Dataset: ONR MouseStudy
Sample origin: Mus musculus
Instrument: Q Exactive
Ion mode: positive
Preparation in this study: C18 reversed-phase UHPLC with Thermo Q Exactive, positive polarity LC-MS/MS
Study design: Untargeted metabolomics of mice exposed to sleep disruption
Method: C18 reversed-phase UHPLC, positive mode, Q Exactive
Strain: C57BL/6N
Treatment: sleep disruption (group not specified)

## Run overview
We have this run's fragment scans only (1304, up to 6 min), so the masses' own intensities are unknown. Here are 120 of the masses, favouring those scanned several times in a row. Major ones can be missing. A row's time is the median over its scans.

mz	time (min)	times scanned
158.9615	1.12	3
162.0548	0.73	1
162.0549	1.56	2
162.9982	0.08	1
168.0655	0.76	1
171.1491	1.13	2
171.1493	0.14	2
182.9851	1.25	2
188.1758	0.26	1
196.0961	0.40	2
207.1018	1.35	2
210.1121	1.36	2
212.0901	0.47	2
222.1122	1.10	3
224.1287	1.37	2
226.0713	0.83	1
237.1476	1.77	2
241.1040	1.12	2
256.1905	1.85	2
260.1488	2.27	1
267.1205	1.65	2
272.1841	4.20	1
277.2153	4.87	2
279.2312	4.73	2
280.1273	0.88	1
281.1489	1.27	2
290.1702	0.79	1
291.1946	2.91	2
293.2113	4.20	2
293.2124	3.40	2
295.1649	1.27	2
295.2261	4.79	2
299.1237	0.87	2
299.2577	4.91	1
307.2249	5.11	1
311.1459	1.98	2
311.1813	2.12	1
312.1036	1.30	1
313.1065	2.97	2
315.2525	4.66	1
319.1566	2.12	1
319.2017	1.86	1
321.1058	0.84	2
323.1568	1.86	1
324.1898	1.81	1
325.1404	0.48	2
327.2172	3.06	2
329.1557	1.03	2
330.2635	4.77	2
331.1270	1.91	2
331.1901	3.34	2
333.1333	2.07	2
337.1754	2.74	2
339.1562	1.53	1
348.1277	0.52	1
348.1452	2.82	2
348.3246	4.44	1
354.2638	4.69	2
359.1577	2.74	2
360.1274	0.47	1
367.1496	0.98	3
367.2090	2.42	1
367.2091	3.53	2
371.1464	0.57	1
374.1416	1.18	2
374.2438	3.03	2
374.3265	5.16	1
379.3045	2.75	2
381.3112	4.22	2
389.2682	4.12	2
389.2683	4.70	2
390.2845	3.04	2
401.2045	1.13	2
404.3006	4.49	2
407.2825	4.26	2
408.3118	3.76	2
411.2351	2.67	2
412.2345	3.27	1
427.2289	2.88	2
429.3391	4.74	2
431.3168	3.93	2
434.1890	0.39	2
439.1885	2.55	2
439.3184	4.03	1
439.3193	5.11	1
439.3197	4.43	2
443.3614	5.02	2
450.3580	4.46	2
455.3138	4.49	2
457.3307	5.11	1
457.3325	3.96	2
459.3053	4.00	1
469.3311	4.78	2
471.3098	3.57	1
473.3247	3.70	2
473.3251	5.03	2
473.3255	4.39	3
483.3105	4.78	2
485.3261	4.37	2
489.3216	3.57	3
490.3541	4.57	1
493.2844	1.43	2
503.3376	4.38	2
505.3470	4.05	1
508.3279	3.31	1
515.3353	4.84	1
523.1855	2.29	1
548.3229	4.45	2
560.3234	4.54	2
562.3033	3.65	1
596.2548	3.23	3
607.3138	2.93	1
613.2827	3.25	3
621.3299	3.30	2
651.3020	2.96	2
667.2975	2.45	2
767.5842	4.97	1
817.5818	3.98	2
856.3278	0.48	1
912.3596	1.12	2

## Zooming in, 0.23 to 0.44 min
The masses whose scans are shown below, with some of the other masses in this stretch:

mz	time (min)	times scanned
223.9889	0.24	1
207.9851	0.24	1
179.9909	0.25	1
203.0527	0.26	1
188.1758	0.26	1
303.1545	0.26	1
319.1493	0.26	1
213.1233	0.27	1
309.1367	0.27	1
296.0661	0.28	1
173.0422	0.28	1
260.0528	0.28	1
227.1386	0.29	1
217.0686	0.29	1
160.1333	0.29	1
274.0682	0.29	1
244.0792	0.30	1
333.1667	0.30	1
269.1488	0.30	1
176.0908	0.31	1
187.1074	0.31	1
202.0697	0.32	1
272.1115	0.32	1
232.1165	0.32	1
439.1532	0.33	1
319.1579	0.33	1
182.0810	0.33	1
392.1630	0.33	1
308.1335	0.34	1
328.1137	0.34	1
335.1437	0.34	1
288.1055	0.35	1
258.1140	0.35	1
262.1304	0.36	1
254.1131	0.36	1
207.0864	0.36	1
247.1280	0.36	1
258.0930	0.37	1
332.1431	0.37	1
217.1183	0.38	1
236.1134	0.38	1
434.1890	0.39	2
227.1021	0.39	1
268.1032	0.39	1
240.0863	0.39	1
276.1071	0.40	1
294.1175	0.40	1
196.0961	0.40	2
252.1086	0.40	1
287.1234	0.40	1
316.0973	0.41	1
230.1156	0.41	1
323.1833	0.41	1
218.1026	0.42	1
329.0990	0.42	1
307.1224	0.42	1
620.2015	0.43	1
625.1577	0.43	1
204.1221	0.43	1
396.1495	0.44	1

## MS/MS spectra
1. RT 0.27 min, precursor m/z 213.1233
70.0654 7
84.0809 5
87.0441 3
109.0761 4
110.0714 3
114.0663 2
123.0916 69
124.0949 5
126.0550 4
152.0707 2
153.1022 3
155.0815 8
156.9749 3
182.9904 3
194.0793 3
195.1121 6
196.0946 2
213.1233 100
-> The ion is C10H17N2O3+.
Assigned peaks: 70.0654: C4H8N+; 84.0809: C5H10N+; 87.0441: C4H7O2+; 109.0761: C6H9N2+; 123.0916: C7H11N2+ loss of C3H6O3; 126.0550: C6H8NO2+ loss of C4H9NO; 153.1022: C8H13N2O+ loss of C2H4O2; 155.0815: C7H11N2O2+ loss of C3H6O; 195.1121: C10H15N2O2+ loss of H2O; 213.1233: precursor

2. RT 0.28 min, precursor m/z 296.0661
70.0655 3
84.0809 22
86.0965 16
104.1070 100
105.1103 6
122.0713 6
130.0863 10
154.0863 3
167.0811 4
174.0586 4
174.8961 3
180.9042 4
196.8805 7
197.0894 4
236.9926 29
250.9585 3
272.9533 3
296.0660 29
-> Glycero-3-phosphocholine, C[N+](C)(C)CCOP(=O)([O-])OCC(O)CO; C8H20NO6P, [M+K]+. No standard was run. Class: Glycerophospholipids.
Candidates for C8H20NO6P [M+K]+, with the chance of each: Glycero-3-phosphocholine, C[N+](C)(C)CCOP(=O)([O-])OCC(O)CO, p=90%; none of these, p=10%
Assigned peaks: 84.0809: C5H10N+; 86.0965: C5H12N+; 104.1070: C5H14NO+ choline; 130.0863: C6H12NO2+; 236.9926: C5H11KO6P+ (piece *CCOP(=O)([O-])OCC(O)CO); 296.0660: precursor

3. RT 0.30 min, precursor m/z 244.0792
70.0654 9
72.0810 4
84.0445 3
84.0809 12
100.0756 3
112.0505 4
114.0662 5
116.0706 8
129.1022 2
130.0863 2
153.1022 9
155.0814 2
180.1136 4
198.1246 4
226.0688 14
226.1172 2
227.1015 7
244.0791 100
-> C8H15NNaO6+; most likely C8H15NO6 as [M+Na]+. No structure assigned. Class: Organooxygen compounds.
Candidates for C8H15NO6 [M+Na]+, with the chance of each: N-acetylglucosamine, CC(=O)NC1C(O)OC(CO)C(O)C1O, p=18%; N-Acetyl-D-Mannosamine, CC(=O)NC(C=O)C(O)C(O)C(O)CO, p=10%; none of these, p=72%
Assigned peaks: 70.0654: C4H8N+; 72.0810: C4H10N+; 84.0445: C4H6NO+; 84.0809: C5H10N+; 100.0756: C5H10NO+; 116.0706: C5H10NO2+; 130.0863: C6H12NO2+; 226.0688: C8H13NNaO5+ loss of H2O; 244.0791: precursor

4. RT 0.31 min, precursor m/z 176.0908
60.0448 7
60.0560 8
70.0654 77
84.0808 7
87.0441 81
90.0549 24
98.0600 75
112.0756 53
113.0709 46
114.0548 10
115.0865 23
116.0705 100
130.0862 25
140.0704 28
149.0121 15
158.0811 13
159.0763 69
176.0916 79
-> C7H14NO4+; most likely C7H13NO4 as [M+H]+. No structure assigned. Class: Carboxylic acids and derivatives.
Candidates for C7H13NO4 [M+H]+, with the chance of each: Spermidic acid, O=C(O)CCCNCCC(=O)O, p=15%; CC(CC(=O)O)NC(C)C(=O)O, p=5%; none of these, p=80%
Assigned peaks: 60.0448: C2H6NO+; 70.0654: C4H8N+; 84.0808: C5H10N+ loss of C2H4O4; 87.0441: C4H7O2+ loss of C3H7NO2; 90.0549: C3H8NO2+ loss of C4H6O2; 98.0600: C5H8NO+ loss of C2H6O3; 112.0756: C6H10NO+ loss of CH2O2 + H2O; 114.0548: C5H8NO2+ loss of C2H6O2; 116.0705: C5H10NO2+ loss of C2H4O2; 130.0862: C6H12NO2+ loss of CH2O2; 140.0704: C7H10NO2+ loss of 2 H2O; 158.0811: C7H12NO3+ loss of H2O; 176.0916: precursor

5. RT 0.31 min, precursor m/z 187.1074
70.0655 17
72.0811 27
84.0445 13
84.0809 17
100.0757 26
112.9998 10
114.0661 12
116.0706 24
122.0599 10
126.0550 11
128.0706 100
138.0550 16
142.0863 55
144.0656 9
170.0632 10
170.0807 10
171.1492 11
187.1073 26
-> C8H15N2O3+; most likely C8H14N2O3 as [M+H]+. No structure assigned.
Candidates for C8H14N2O3 [M+H]+, with the chance of each: Alanyl-proline, CC(N)C(=O)N1CCCC1C(=O)O, p=19%; 5-acetamido-4-oxohexanamide, CC(=O)NC(C)C(=O)CCC(N)=O, p=5%; 1-(3-amino-3-oxopropyl)pyrrolidine-2-carboxylic acid, NC(=O)CCN1CCCC1C(=O)O, p=5%; none of these, p=71%
Assigned peaks: 70.0655: C4H8N+; 72.0811: C4H10N+; 84.0445: C4H6NO+; 84.0809: C5H10N+; 100.0757: C5H10NO+ loss of C3H5NO2; 116.0706: C5H10NO2+ loss of C3H5NO; 122.0599: C7H8NO+; 126.0550: C6H8NO2+ loss of C2H7NO; 128.0706: C6H10NO2+ loss of C2H5NO; 138.0550: C7H8NO2+; 142.0863: C7H12NO2+ loss of CH3NO; 144.0656: C6H10NO3+ loss of C2H5N; 170.0807: C8H12NO3+ loss of NH3; 187.1073: precursor

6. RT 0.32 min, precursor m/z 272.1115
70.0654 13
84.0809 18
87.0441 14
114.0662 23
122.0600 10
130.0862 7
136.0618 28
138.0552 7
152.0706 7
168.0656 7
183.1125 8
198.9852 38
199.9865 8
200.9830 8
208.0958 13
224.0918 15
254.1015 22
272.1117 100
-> Mass differences fit H2O to 254.1015, CH2O2 + H2O to 208.0958. Fragments with one fitting formula: 87.0441 C4H7O2+, 84.0809 C5H10N+, 70.0654 C4H8N+. No formula scored well. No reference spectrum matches.

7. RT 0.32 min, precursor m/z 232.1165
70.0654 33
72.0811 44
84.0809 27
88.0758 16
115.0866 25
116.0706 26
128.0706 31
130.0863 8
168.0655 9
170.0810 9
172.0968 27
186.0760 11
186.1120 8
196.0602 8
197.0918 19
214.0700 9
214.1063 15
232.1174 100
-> C10H18NO5+; most likely C10H17NO5 as [M+H]+. No structure assigned. Class: Carboxylic acids and derivatives.
Assigned peaks: 70.0654: C4H8N+; 72.0811: C4H10N+; 84.0809: C5H10N+; 88.0758: C4H10NO+; 116.0706: C5H10NO2+; 128.0706: C6H10NO2+; 130.0863: C6H12NO2+; 168.0655: C8H10NO3+; 170.0810: C8H12NO3+ loss of C2H6O2; 172.0968: C8H14NO3+ loss of C2H4O2; 186.0760: C8H12NO4+ loss of C2H6O; 186.1120: C9H16NO3+ loss of CH2O2; 214.1063: C10H16NO4+ loss of H2O; 232.1174: precursor

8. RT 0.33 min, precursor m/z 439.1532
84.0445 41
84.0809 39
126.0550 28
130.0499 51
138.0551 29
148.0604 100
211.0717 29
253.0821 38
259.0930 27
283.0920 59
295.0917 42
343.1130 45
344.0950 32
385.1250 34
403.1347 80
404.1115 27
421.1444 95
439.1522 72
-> Mass differences fit H2O to 421.1444. Fragments with one fitting formula: 130.0499 C5H8NO3+, 84.0809 C5H10N+, 84.0445 C4H6NO+. Candidate ion formulas, none certain: C20H27N2O7S+, score 0.44. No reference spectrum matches.

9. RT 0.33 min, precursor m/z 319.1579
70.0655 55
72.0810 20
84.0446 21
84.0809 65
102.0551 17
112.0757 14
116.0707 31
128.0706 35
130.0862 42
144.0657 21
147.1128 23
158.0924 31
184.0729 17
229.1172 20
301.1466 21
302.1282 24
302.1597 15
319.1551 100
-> Mass differences fit H2O to 301.1466. Fragments with one fitting formula: 116.0707 C5H10NO2+, 102.0551 C4H8NO2+, 84.0809 C5H10N+, 84.0446 C4H6NO+, 72.0810 C4H10N+, 70.0655 C4H8N+. No formula scored well. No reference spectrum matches.

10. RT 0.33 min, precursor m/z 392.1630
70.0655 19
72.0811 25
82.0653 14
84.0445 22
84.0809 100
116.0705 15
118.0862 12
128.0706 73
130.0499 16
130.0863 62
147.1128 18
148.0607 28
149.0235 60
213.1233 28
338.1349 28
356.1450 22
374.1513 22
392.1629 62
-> Mass differences fit H2O to 374.1513. Candidate ion formulas, none certain: C19H26N3O4S+, score 0.69. Top candidate: [M+H]+ of C19H25N3O4S. Assuming C19H26N3O4S+: assigned product ions: 374.1513 C19H24N3O3S+, 356.1450 C19H22N3O2S+, 213.1233 C10H17N2O3+, 149.0235 C8H5O3+, 148.0607 C5H10NO4+, 147.1128 C6H15N2O2+, 130.0863 C6H12NO2+, 130.0499 C5H8NO3+, 128.0706 C6H10NO2+, 118.0862 C5H12NO2+, 116.0705 C5H10NO2+, 84.0809 C5H10N+, 84.0445 C4H6NO+, 82.0653 C5H8N+, 72.0811 C4H10N+, 70.0655 C4H8N+. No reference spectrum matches.

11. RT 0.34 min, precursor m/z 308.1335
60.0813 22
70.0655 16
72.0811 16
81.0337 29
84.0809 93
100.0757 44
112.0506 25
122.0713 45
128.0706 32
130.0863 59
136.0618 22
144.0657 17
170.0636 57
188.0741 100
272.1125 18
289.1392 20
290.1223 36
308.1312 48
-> C12H22NO8+; most likely C12H21NO8 as [M+H]+. No structure assigned. Class: Carboxylic acids and derivatives. A better scan would help confirm this.
Assigned peaks: 60.0813: C3H10N+; 70.0655: C4H8N+; 72.0811: C4H10N+; 81.0337: C5H5O+; 84.0809: C5H10N+; 100.0757: C5H10NO+; 128.0706: C6H10NO2+; 130.0863: C6H12NO2+; 144.0657: C6H10NO3+; 272.1125: C12H18NO6+ loss of 2 H2O; 290.1223: C12H20NO7+ loss of H2O; 308.1312: precursor

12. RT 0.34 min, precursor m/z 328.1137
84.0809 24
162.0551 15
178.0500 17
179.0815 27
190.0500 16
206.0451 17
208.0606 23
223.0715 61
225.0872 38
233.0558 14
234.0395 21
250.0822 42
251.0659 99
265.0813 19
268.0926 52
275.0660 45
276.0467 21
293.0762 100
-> Reads as metal adduct ion.

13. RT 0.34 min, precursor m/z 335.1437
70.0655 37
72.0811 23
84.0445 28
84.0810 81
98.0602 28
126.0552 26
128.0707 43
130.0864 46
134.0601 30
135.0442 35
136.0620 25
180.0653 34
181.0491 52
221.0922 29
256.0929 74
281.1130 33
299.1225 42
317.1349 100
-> Tentative composition C13H23N2O8+. Another ion of the same compound would help confirm this.
Assigned peaks: 70.0655: C4H8N+; 72.0811: C4H10N+; 84.0445: C4H6NO+; 84.0810: C5H10N+; 98.0602: C5H8NO+; 126.0552: C6H8NO2+; 128.0707: C6H10NO2+; 130.0864: C6H12NO2+; 134.0601: C8H8NO+; 135.0442: C8H7O2+; 180.0653: C9H10NO3+; 181.0491: C9H9O4+; 221.0922: C11H13N2O3+; 256.0929: C12H16O6+•; 281.1130: C13H17N2O5+ loss of 3 H2O; 299.1225: C13H19N2O6+ loss of 2 H2O; 317.1349: C13H21N2O7+ loss of H2O

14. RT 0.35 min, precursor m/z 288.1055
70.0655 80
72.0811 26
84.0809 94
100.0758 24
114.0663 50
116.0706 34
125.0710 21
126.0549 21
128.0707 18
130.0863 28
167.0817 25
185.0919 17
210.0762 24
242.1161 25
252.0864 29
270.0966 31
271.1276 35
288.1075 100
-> C10H19NNaO7+; most likely C10H19NO7 as [M+Na]+. No structure assigned. Class: Carboxylic acids and derivatives. Another ion of the same compound would help confirm this.
Assigned peaks: 70.0655: C4H8N+; 72.0811: C4H10N+; 84.0809: C5H10N+; 100.0758: C5H10NO+; 116.0706: C5H10NO2+; 126.0549: C6H8NO2+; 128.0707: C6H10NO2+; 130.0863: C6H12NO2+; 210.0762: C10H12NO4+; 270.0966: C10H17NNaO6+ loss of H2O; 288.1075: precursor

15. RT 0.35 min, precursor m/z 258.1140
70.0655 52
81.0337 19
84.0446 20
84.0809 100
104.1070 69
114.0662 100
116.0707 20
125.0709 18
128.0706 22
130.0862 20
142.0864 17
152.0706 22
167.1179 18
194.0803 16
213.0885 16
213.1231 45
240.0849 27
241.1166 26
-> Fragments with one fitting formula: 116.0707 C5H10NO2+, 104.1070 C5H14NO+, 84.0809 C5H10N+, 84.0446 C4H6NO+, 70.0655 C4H8N+. No formula scored well. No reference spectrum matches.

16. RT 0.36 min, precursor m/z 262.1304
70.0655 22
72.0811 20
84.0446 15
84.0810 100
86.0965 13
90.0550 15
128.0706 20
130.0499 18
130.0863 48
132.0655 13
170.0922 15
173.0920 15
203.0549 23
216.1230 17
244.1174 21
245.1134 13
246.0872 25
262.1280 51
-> Tentative composition C11H20NO6+.
Assigned peaks: 70.0655: C4H8N+; 72.0811: C4H10N+; 84.0446: C4H6NO+; 84.0810: C5H10N+; 86.0965: C5H12N+; 90.0550: C3H8NO2+; 128.0706: C6H10NO2+; 130.0499: C5H8NO3+; 130.0863: C6H12NO2+; 132.0655: C5H10NO3+; 203.0549: C8H11O6+ loss of C3H9N; 216.1230: C10H18NO4+ loss of CH2O2; 244.1174: C11H18NO5+ loss of H2O; 262.1280: precursor

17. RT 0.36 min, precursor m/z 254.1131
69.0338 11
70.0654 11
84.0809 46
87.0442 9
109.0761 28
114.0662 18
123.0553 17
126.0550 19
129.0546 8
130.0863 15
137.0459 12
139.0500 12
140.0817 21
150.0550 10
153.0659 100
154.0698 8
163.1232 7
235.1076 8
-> Tentative composition C11H16N3O4+.
Assigned peaks: 69.0338: C4H5O+; 70.0654: C4H8N+; 84.0809: C5H10N+; 87.0442: C4H7O2+; 109.0761: C6H9N2+; 114.0662: C4H8N3O+; 123.0553: C6H7N2O+; 126.0550: C6H8NO2+; 129.0546: C6H9O3+; 130.0863: C6H12NO2+; 139.0500: C6H7N2O2+; 140.0817: C6H10N3O+; 150.0550: C8H8NO2+; 153.0659: C7H9N2O2+; 163.1232: C10H15N2+ loss of CHNO4

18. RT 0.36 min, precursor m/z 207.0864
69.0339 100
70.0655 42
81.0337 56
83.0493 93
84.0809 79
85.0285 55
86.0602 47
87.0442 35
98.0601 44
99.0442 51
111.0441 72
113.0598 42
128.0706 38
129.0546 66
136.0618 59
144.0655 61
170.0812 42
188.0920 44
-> Fragments with one fitting formula: 144.0655 C6H10NO3+, 87.0442 C4H7O2+, 86.0602 C4H8NO+, 85.0285 C4H5O2+, 84.0809 C5H10N+, 70.0655 C4H8N+. No formula scored well. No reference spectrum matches.

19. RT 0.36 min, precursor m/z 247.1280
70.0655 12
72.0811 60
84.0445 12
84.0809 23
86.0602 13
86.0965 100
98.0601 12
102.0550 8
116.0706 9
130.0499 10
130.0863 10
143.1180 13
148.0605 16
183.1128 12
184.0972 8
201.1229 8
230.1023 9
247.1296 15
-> C10H19N2O5+; most likely C10H18N2O5 as [M+H]+. No structure assigned. Class: Carboxylic acids and derivatives.
Candidates for C10H18N2O5 [M+H]+, with the chance of each: Ile-Asp, CCC(C)C(N)C(=O)NC(CC(=O)O)C(=O)O, p=13%; Leu-Asp, CC(C)CC(N)C(=O)NC(CC(=O)O)C(=O)O, p=11%; Asp-Ile, CCC(C)C(NC(=O)C(N)CC(=O)O)C(=O)O, p=7%; none of these, p=69%
Assigned peaks: 70.0655: C4H8N+; 72.0811: C4H10N+; 84.0445: C4H6NO+; 84.0809: C5H10N+; 86.0602: C4H8NO+; 86.0965: C5H12N+; 98.0601: C5H8NO+; 102.0550: C4H8NO2+; 116.0706: C5H10NO2+; 130.0499: C5H8NO3+; 130.0863: C6H12NO2+; 143.1180: C7H15N2O+; 148.0605: C5H10NO4+ loss of C5H9NO; 183.1128: C9H15N2O2+ loss of CH2O2 + H2O; 184.0972: C9H14NO3+ loss of CH5NO2; 201.1229: C9H17N2O3+ loss of CH2O2; 230.1023: C10H16NO5+ loss of NH3; 247.1296: precursor

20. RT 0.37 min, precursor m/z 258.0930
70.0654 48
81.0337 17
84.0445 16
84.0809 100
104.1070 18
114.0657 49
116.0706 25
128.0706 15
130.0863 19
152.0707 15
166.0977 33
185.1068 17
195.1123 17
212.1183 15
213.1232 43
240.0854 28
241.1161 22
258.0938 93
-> Tentative composition C9H17NNaO6+. Another ion of the same compound would help confirm this.
Assigned peaks: 70.0654: C4H8N+; 81.0337: C5H5O+; 84.0445: C4H6NO+; 84.0809: C5H10N+; 104.1070: C5H14NO+; 116.0706: C5H10NO2+; 128.0706: C6H10NO2+; 130.0863: C6H12NO2+; 152.0707: C8H10NO2+; 240.0854: C9H15NNaO5+ loss of H2O; 258.0938: precursor

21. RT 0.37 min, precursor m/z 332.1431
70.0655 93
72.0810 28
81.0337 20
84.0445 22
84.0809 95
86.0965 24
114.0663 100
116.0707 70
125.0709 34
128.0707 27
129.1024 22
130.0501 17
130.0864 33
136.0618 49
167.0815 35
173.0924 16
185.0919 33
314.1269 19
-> Fragments with one fitting formula: 130.0501 C5H8NO3+, 116.0707 C5H10NO2+, 86.0965 C5H12N+, 84.0809 C5H10N+, 84.0445 C4H6NO+, 72.0810 C4H10N+, 70.0655 C4H8N+. Candidate ion formulas, none certain: C11H23N3NaO7+, score 0.38; C13H22N3O7+, score 0.15. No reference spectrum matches.

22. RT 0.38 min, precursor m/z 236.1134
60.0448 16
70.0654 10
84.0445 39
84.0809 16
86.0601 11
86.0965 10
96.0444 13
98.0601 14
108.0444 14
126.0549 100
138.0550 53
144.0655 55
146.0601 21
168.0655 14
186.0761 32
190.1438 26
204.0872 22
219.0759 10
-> [M+H]+ of C9H17NO6; probably Methyl 2-acetamido-2-deoxy-glucopyranoside, COC1OC(CO)C(O)C(O)C1NC(C)=O or a near isomer. Class: Organooxygen compounds.
Candidates for C9H17NO6 [M+H]+, with the chance of each: Methyl 2-acetamido-2-deoxy-glucopyranoside, COC1OC(CO)C(O)C(O)C1NC(C)=O, p=28%; COC1OC(CO)C(O)C(NC(C)=O)C1O, p=4%; COC1OC(C(O)CO)C(O)C1NC(C)=O, p=3%; none of these, p=65%
Assigned peaks: 60.0448: C2H6NO+; 70.0654: C4H8N+; 84.0445: C4H6NO+; 84.0809: C5H10N+; 86.0601: C4H8NO+; 86.0965: C5H12N+; 96.0444: C5H6NO+; 98.0601: C5H8NO+; 108.0444: C6H6NO+; 126.0549: C6H8NO2+; 138.0550: C7H8NO2+; 144.0655: C6H10NO3+ loss of C3H8O3; 146.0601: C9H8NO+; 168.0655: C8H10NO3+; 186.0761: C8H12NO4+; 204.0872: C8H14NO5+ loss of CH4O

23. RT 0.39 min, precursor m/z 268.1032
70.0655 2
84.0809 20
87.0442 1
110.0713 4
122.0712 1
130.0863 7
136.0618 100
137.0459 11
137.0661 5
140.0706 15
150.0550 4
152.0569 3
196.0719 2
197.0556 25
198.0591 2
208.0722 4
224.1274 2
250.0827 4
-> [M+H]+ of C10H13N5O4, probably Adenosine, Nc1ncnc2c1ncn2C1OC(CO)C(O)C1O. Class: Purine nucleosides.
Candidates for C10H13N5O4 [M+H]+, with the chance of each: Adenosine, Nc1ncnc2c1ncn2C1OC(CO)C(O)C1O, p=72%; none of these, p=28%
Assigned peaks: 84.0809: C5H10N+; 130.0863: C6H12NO2+; 136.0618: C5H6N5+ protonated adenine; 137.0459: C5H5N4O+; 140.0706: C7H10NO2+; 150.0550: C8H8NO2+; 197.0556: C8H9N2O4+ loss of C2H5N3

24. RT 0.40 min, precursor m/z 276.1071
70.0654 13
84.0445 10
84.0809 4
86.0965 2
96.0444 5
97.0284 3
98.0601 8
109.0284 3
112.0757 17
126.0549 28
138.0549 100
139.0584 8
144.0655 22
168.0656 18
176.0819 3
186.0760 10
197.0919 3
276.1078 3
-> [M+H-H2O]+ of C11H19NO8, probably N-Acetylmuramic Acid, CC(=O)NC1C(O)OC(CO)C(O)C1OC(C)C(=O)O. Class: Organooxygen compounds.
Candidates, with the chance of each: N-Acetylmuramic Acid, CC(=O)NC1C(O)OC(CO)C(O)C1OC(C)C(=O)O as [M+H-H2O]+, p=75%; CC(O)=NC1C2OCC(O2)C(O)C1OC(C)C(=O)O as [M+H]+, p=13%; none of these, p=12%
Assigned peaks: 70.0654: C4H8N+; 84.0445: C4H6NO+; 96.0444: C5H6NO+; 98.0601: C5H8NO+; 112.0757: C6H10NO+; 126.0549: C6H8NO2+; 138.0549: C7H8NO2+; 144.0655: C6H10NO3+; 168.0656: C8H10NO3+; 186.0760: C8H12NO4+ loss of C3H6O3; 276.1078: precursor

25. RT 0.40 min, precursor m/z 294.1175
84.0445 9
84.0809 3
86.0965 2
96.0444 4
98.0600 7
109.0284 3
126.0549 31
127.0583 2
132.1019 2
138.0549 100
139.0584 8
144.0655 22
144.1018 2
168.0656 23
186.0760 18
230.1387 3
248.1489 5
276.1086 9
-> Appears at about the same time as scan 24, and together they fit one molecule, C11H19NO8, as [M+H-H2O]+ there and [M+H]+ here. Level 2: N-Acetylmuramic Acid | C11H19NO8 | [M+H]+ | CC(=O)NC1C(O)OC(CO)C(O)C1OC(C)C(=O)O. Belongs to Organic oxygen compounds / Organooxygen compounds.
Assigned peaks: 84.0445: C4H6NO+; 96.0444: C5H6NO+; 98.0600: C5H8NO+; 109.0284: C6H5O2+; 126.0549: C6H8NO2+; 138.0549: C7H8NO2+; 144.0655: C6H10NO3+; 168.0656: C8H10NO3+; 186.0760: C8H12NO4+; 276.1086: C11H18NO7+ loss of H2O

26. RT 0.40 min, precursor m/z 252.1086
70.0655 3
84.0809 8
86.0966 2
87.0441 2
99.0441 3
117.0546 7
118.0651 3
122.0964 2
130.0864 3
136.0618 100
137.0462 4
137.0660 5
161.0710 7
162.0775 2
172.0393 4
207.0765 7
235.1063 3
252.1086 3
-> [M+H]+ of C10H13N5O3; best candidate, uncertain: Deoxyadenosine, Nc1ncnc2c1ncn2C1CC(O)C(CO)O1.
Candidates for C10H13N5O3 [M+H]+, with the chance of each: Deoxyadenosine, Nc1ncnc2c1ncn2C1CC(O)C(CO)O1, p=53%; 5'-deoxyadenosine, CC1OC(n2cnc3c(N)ncnc32)C(O)C1O, p=5%; none of these, p=42%
Assigned peaks: 84.0809: C5H10N+; 117.0546: C5H9O3+; 136.0618: C5H6N5+; 161.0710: C9H9N2O+ loss of CH5N3O2; 252.1086: precursor

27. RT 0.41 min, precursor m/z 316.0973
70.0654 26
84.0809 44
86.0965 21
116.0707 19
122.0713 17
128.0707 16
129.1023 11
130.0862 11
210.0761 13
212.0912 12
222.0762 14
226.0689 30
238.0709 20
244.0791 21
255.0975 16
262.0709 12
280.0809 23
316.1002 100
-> Fragments with one fitting formula: 116.0707 C5H10NO2+, 86.0965 C5H12N+, 84.0809 C5H10N+, 70.0654 C4H8N+. No formula scored well. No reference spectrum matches.

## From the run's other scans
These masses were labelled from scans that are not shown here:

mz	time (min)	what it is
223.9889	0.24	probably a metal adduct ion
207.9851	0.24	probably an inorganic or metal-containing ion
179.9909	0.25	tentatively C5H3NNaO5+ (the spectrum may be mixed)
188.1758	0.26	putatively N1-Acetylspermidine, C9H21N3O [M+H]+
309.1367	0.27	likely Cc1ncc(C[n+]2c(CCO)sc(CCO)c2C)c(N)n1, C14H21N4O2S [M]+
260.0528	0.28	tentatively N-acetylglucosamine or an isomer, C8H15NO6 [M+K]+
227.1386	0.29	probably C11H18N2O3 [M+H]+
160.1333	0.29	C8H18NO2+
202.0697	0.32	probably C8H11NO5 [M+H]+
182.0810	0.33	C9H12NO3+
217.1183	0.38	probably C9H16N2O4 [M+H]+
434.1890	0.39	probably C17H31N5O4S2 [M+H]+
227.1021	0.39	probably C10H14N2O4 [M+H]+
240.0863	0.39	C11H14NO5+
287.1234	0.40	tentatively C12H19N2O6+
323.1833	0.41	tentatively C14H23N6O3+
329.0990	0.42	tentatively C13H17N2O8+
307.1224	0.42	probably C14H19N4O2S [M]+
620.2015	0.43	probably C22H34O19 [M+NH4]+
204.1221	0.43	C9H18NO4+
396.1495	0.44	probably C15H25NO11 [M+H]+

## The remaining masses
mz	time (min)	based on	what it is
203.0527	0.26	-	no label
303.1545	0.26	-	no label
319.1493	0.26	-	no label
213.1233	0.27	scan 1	C10H17N2O3+
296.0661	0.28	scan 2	Glycero-3-phosphocholine, C8H20NO6P [M+K]+
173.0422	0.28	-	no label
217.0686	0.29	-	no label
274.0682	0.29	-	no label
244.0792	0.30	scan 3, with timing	probably [M+Na]+ of the molecule that gives 260.0528 (tentatively N-acetylglucosamine or an isomer)
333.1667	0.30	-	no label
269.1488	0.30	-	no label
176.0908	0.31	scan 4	probably C7H13NO4 [M+H]+
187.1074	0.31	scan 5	probably C8H14N2O3 [M+H]+
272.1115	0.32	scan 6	no label
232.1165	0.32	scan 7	probably C10H17NO5 [M+H]+
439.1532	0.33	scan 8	no label
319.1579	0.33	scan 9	no label
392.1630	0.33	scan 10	no label
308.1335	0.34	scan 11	probably C12H21NO8 [M+H]+
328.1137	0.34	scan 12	probably a metal adduct ion
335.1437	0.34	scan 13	tentatively C13H23N2O8+
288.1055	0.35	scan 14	probably C10H19NO7 [M+Na]+
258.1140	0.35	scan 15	no label
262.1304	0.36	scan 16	tentatively C11H20NO6+
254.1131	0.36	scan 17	tentatively C11H16N3O4+
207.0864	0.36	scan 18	no label
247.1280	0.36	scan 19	probably C10H18N2O5 [M+H]+
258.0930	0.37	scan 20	tentatively C9H17NNaO6+
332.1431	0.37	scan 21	no label
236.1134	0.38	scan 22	likely Methyl 2-acetamido-2-deoxy-glucopyranoside or an isomer, C9H17NO6 [M+H]+
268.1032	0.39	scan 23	likely Adenosine, C10H13N5O4 [M+H]+
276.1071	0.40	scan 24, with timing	probably [M+H-H2O]+ of the molecule that gives 294.1175 (putatively N-Acetylmuramic Acid)
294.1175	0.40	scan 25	putatively N-Acetylmuramic Acid, C11H19NO8 [M+H]+
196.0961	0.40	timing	probably [M+H-2H2O]+ of the molecule that gives 232.1165 (C10H17NO5)
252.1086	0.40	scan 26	tentatively Deoxyadenosine, C10H13N5O3 [M+H]+
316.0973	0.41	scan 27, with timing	probably [M+Na]+ of the molecule that gives 294.1175 (putatively N-Acetylmuramic Acid)
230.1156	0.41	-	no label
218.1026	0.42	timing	probably [M+H-H2O]+ of the molecule that gives 236.1134 (likely Methyl 2-acetamido-2-deoxy-glucopyranoside or an isomer)
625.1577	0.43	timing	probably [M+Na]+ of the molecule that gives 620.2015 (C22H34O19)

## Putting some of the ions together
- At 0.28 min, 2 masses probably come from one molecule, tentatively N-acetylglucosamine or an isomer (C8H15NO6): 260.0528 [M+K]+ and 244.0792 [M+Na]+.
- At 0.32 min, 2 masses probably come from one molecule, C10H17NO5: 232.1165 [M+H]+ and 196.0961 [M+H-2H2O]+.
- At 0.38 min, 2 masses probably come from one molecule, likely Methyl 2-acetamido-2-deoxy-glucopyranoside or an isomer (C9H17NO6): 236.1134 [M+H]+ and 218.1026 [M+H-H2O]+.
- At 0.40 min, 3 masses probably come from one molecule, putatively N-Acetylmuramic Acid (C11H19NO8): 294.1175 [M+H]+, 316.0973 [M+Na]+ and 276.1071 [M+H-H2O]+.
- At 0.43 min, 2 masses probably come from one molecule, C22H34O19: 620.2015 [M+NH4]+ and 625.1577 [M+Na]+.